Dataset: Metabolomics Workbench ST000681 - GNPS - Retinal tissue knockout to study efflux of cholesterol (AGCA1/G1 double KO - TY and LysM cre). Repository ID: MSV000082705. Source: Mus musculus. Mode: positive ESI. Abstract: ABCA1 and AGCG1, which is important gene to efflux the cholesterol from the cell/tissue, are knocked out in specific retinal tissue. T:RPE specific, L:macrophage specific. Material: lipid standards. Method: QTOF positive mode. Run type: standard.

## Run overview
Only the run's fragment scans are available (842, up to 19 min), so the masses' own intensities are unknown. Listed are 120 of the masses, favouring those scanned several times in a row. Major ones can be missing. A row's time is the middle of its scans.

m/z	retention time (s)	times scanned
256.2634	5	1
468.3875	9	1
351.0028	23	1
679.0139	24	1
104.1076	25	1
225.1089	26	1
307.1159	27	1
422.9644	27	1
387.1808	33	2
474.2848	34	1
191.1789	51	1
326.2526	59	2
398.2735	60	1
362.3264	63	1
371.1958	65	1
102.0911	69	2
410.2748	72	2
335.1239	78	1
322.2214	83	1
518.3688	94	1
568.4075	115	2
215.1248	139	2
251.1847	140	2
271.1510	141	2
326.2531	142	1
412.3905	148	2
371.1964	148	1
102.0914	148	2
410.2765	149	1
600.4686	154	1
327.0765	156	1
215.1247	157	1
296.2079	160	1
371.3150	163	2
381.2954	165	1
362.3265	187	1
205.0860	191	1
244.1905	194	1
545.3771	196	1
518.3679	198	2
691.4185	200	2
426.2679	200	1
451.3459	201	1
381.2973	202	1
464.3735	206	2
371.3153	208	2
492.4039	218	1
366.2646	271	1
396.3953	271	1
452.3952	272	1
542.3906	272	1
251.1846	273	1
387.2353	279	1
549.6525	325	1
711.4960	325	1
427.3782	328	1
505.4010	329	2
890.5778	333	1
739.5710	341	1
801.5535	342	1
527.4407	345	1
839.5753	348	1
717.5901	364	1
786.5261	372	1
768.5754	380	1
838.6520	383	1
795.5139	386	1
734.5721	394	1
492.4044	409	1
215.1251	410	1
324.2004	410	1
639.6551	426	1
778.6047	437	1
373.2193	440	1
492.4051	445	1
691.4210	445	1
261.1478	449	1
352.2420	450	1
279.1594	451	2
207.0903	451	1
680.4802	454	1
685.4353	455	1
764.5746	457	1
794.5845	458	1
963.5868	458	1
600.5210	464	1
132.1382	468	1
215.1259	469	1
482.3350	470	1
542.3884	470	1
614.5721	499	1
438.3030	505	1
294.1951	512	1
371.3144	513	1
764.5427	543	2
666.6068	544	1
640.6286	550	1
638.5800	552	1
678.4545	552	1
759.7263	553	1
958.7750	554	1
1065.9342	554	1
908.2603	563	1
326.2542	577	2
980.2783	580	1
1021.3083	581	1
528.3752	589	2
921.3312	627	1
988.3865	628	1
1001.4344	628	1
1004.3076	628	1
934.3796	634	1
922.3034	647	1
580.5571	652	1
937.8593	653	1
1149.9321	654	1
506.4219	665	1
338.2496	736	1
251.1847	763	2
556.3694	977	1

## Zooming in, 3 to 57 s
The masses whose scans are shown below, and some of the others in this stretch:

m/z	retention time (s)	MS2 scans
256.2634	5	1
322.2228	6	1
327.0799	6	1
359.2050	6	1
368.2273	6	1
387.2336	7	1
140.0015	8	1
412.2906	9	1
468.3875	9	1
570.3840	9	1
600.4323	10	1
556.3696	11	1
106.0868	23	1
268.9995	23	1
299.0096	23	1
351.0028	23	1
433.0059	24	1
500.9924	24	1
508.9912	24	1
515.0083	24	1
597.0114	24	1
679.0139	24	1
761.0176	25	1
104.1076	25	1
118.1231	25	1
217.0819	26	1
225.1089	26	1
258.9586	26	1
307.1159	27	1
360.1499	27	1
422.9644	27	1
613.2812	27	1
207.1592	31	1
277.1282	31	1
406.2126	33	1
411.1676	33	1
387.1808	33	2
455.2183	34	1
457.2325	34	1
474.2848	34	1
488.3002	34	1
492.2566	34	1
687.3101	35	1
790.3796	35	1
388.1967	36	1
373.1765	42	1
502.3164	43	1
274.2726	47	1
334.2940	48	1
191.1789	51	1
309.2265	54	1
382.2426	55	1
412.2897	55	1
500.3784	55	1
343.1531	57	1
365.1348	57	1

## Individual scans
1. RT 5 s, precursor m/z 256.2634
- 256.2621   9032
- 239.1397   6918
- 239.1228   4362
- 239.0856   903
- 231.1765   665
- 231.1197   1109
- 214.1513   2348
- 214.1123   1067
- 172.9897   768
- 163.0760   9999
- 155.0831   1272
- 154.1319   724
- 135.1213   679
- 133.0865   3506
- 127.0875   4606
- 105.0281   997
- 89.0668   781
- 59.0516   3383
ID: Tentative composition C16H34NO+. Some main peaks are unassigned, so the spectrum may be mixed.

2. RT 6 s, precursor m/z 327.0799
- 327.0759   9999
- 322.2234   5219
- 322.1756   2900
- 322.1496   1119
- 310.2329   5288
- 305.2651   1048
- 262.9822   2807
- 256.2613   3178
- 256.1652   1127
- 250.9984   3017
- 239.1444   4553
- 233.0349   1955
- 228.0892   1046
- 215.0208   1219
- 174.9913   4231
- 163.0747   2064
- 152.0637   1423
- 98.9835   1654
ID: No confident formula. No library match.

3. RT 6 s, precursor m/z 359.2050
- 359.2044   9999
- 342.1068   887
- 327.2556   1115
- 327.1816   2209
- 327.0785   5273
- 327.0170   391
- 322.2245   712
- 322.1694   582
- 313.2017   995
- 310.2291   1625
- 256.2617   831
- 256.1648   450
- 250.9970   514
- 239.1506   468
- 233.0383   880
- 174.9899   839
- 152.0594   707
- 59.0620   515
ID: Tentative composition C16H32NaO7+. Another ion of the same compound would help confirm this. Some main peaks are unassigned, so the spectrum may be mixed.

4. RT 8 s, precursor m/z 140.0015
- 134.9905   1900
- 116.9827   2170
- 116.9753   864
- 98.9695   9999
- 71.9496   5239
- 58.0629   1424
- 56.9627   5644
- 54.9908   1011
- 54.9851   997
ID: Reads as inorganic or metal-containing ion. Confidence 0.80.

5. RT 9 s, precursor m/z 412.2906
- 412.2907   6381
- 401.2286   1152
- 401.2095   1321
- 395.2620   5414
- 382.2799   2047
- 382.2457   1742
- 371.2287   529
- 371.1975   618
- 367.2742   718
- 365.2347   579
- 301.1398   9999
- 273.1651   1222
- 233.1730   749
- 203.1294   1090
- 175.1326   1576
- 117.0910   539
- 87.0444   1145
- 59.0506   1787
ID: Precursor loses CH2O to 382.2799. By mass alone: 117.0910 C6H13O2+, 87.0444 C4H7O2+. No confident formula. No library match.

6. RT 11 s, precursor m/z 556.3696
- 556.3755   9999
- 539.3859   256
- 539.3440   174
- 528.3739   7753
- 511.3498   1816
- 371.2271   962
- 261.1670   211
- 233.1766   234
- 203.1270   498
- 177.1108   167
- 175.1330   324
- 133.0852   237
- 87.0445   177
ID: Precursor loses CO to 528.3739, CH3NO to 511.3498. No confident formula. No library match.

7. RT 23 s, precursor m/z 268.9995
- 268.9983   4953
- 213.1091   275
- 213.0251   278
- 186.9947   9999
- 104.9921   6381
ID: Reads as salt cluster ion (C6H9O6Na4+). This scan alone may not settle the call. Confidence 0.95.

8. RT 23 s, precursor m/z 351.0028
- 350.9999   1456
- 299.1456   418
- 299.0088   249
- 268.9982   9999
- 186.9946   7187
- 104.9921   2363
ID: Reads as salt cluster ion (C8H12O8Na5+). Confidence 0.88.

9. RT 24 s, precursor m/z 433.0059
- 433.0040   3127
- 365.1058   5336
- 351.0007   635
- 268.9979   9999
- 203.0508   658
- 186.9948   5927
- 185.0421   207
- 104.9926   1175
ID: Reads as salt cluster ion (C10H15O10Na6+). Confidence 0.83.

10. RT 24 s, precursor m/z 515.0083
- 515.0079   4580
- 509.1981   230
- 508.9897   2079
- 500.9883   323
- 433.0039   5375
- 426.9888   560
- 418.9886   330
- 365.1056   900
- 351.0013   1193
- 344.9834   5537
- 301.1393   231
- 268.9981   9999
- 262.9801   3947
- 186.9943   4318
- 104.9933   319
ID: Reads as salt cluster ion (C12H18O12Na7+). This scan alone may not settle the call. Confidence 0.90.

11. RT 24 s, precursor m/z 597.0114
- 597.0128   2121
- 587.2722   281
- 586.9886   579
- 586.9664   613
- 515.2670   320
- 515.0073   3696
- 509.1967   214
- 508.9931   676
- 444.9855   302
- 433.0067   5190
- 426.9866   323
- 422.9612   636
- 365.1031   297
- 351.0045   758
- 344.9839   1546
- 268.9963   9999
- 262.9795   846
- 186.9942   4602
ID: Reads as salt cluster ion (C14H21O14Na8+). Confidence 0.87.

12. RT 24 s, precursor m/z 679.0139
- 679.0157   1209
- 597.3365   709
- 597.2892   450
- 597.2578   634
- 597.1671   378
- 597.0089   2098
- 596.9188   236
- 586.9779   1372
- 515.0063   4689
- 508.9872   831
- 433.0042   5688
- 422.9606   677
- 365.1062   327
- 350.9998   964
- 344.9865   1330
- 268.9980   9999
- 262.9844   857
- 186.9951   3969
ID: Reads as salt cluster ion (C16H24O16Na9+). Confidence 0.87.

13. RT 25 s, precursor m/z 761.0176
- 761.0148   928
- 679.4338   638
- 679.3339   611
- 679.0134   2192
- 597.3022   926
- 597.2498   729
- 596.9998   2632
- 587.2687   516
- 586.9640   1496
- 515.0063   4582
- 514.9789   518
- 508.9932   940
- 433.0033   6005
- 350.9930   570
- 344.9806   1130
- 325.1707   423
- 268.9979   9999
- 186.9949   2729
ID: Reads as salt cluster ion (C18H27O18Na10+). This scan alone may not settle the call. Confidence 0.85.

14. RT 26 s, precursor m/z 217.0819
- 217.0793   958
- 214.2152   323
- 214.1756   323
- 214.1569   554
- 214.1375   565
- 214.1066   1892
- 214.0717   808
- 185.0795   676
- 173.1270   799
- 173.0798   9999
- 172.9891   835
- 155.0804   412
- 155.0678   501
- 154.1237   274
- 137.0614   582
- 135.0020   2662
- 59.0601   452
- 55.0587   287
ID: Tentative composition C8H13N2O5+. The call may need more than this one scan.

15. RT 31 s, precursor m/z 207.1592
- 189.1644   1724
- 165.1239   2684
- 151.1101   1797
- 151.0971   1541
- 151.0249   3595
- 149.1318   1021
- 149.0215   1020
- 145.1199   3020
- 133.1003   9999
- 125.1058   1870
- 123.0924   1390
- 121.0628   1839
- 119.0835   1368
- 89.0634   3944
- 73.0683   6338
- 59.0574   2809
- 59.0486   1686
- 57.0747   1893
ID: Tentative composition C10H23O4+. The call may need more than this one scan.

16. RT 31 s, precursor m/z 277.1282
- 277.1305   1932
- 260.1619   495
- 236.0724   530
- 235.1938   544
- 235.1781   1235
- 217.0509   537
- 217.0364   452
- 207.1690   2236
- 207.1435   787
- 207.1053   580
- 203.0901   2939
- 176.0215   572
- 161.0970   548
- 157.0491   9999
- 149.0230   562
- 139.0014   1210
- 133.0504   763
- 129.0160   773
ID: Tentatively Triethyl citrate, CCOC(=O)CC(O)(CC(=O)OCC)C(=O)OCC (C12H20O7, [M+H]+). Confidence 0.61. Likely class: Carboxylic acids and derivatives.
Structure candidates for C12H20O7 [M+H]+, most likely first: 0.61 Triethyl citrate, CCOC(=O)CC(O)(CC(=O)OCC)C(=O)OCC; 0.39 not listed
Peak formulas, by exact mass: 277.1305 precursor; 203.0901 C9H15O5+ (loss of C3H6O2); 157.0491 C7H9O4+ (loss of C5H12O3); 149.0230 C8H5O3+

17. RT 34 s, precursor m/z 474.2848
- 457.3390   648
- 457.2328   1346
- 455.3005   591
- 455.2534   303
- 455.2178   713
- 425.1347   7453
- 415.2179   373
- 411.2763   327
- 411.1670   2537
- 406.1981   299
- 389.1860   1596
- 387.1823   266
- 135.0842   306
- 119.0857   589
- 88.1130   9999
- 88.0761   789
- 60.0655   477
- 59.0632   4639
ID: By mass alone: 119.0857 C9H11+, 88.0761 C4H10NO+. No confident formula. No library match.

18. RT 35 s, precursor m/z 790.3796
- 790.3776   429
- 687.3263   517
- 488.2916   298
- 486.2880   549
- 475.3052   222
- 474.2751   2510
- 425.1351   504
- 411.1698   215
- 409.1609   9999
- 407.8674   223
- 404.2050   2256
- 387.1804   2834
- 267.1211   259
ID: The ion is C44H56NO12+. Another ion of the same compound would help confirm this.

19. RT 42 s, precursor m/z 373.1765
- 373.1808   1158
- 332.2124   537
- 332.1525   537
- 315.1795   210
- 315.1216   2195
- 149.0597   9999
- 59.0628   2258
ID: Tentative composition C20H25N2O5+. Confidence 0.69.
Peak formulas, by exact mass: 315.1216 C18H19O5+ (loss of C2H6N2); 149.0597 C9H9O2+

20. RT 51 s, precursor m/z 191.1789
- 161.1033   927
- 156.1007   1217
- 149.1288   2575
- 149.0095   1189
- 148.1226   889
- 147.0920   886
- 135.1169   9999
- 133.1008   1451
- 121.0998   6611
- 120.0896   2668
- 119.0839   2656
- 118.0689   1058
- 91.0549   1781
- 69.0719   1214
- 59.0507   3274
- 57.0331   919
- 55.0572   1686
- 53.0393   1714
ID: The ion is C14H23+.

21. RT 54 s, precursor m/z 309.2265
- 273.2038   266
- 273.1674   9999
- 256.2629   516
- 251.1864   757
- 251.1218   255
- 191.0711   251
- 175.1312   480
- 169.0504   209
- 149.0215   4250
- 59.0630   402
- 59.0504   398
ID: Tentative composition C15H33O6+. Another ion of the same compound would help confirm this. Some main peaks are unassigned, so the spectrum may be mixed.

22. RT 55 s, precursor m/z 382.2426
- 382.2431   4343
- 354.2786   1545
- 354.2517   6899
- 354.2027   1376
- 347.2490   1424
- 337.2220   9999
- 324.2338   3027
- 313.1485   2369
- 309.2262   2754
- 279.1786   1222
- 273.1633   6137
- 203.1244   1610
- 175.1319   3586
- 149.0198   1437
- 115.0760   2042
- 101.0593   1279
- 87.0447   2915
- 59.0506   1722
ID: Precursor loses CH3NO to 337.2220. By mass alone: 115.0760 C6H11O2+, 87.0447 C4H7O2+. No confident formula. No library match.

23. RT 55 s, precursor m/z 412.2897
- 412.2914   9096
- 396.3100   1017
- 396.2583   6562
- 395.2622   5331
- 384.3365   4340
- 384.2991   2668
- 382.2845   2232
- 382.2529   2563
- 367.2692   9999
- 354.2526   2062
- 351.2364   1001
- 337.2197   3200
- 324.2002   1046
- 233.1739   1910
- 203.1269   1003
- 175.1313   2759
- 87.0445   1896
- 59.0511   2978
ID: Tentative composition C19H42NO8+. The call may need more than this one scan. Confidence 0.53.
Peak formulas, by exact mass: 412.2914 precursor; 396.2583 C18H38NO8+ (loss of CH4); 395.2622 C19H39O8+ (loss of NH3); 367.2692 C18H39O7+ (loss of CH3NO); 351.2364 C17H35O7+ (loss of C2H7NO); 324.2002 C14H30NO7+ (loss of C5H12O); 233.1739 C12H25O4+ (loss of C7H17NO4); 203.1269 C10H19O4+; 87.0445 C4H7O2+

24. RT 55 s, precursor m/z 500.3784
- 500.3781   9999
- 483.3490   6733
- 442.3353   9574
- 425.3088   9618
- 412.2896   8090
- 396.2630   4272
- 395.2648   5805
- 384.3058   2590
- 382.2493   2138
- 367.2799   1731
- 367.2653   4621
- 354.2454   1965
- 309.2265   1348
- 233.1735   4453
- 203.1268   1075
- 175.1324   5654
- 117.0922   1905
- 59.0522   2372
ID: Tentative composition C24H54NO9+.

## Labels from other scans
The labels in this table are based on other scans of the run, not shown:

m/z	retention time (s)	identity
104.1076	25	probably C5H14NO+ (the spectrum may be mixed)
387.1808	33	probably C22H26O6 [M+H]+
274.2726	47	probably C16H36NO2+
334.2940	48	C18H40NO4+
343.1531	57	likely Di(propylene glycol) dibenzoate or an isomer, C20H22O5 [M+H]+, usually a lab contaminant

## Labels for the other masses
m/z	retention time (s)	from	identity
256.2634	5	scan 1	tentatively C16H34NO+ (the spectrum may be mixed)
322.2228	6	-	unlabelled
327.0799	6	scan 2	unlabelled
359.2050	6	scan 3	tentatively C16H32NaO7+ (the spectrum may be mixed)
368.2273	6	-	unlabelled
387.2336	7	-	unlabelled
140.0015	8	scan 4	probably an inorganic or metal-containing ion
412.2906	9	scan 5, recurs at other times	unlabelled (perhaps background, or a peak's tail)
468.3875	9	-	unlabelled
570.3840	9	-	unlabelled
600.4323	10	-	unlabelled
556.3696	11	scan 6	unlabelled
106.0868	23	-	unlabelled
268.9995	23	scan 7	probably a salt cluster ion
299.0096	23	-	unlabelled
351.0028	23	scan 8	probably a salt cluster ion
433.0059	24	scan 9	probably a salt cluster ion
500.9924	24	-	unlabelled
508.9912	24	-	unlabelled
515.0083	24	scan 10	probably a salt cluster ion
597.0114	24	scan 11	probably a salt cluster ion
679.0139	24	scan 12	probably a salt cluster ion
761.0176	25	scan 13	probably a salt cluster ion
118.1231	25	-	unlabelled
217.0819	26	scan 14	tentatively C8H13N2O5+
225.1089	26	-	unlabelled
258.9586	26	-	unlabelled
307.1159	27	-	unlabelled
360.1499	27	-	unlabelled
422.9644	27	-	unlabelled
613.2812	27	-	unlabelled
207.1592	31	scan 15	tentatively C10H23O4+
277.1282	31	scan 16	tentatively Triethyl citrate, C12H20O7 [M+H]+, usually a lab contaminant
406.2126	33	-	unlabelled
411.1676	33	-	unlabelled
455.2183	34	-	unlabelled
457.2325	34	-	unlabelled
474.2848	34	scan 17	unlabelled
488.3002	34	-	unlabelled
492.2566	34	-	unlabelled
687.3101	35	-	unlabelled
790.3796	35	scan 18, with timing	probably [2M+NH4]+ of the molecule that gives 387.1808 (C22H26O6)
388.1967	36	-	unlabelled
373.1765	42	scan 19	tentatively C20H25N2O5+
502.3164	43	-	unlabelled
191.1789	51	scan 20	probably C14H23+
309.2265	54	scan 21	tentatively C15H33O6+ (the spectrum may be mixed)
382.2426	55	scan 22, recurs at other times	unlabelled (perhaps background, or a peak's tail)
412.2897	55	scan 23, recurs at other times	tentatively C19H42NO8+ (perhaps background, or a peak's tail)
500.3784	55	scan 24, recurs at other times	tentatively C24H54NO9+ (perhaps background, or a peak's tail)
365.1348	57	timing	probably [M+Na]+ of the molecule that gives 343.1531 (likely Di(propylene glycol) dibenzoate or an isomer), usually a lab contaminant

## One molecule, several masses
- At 33 s, 2 masses probably come from one molecule, C22H26O6: 387.1808 [M+H]+ and 790.3796 [2M+NH4]+.
- At 57 s, 2 masses probably come from one molecule, likely Di(propylene glycol) dibenzoate or an isomer (C20H22O5), usually a lab contaminant: 343.1531 [M+H]+ and 365.1348 [M+Na]+.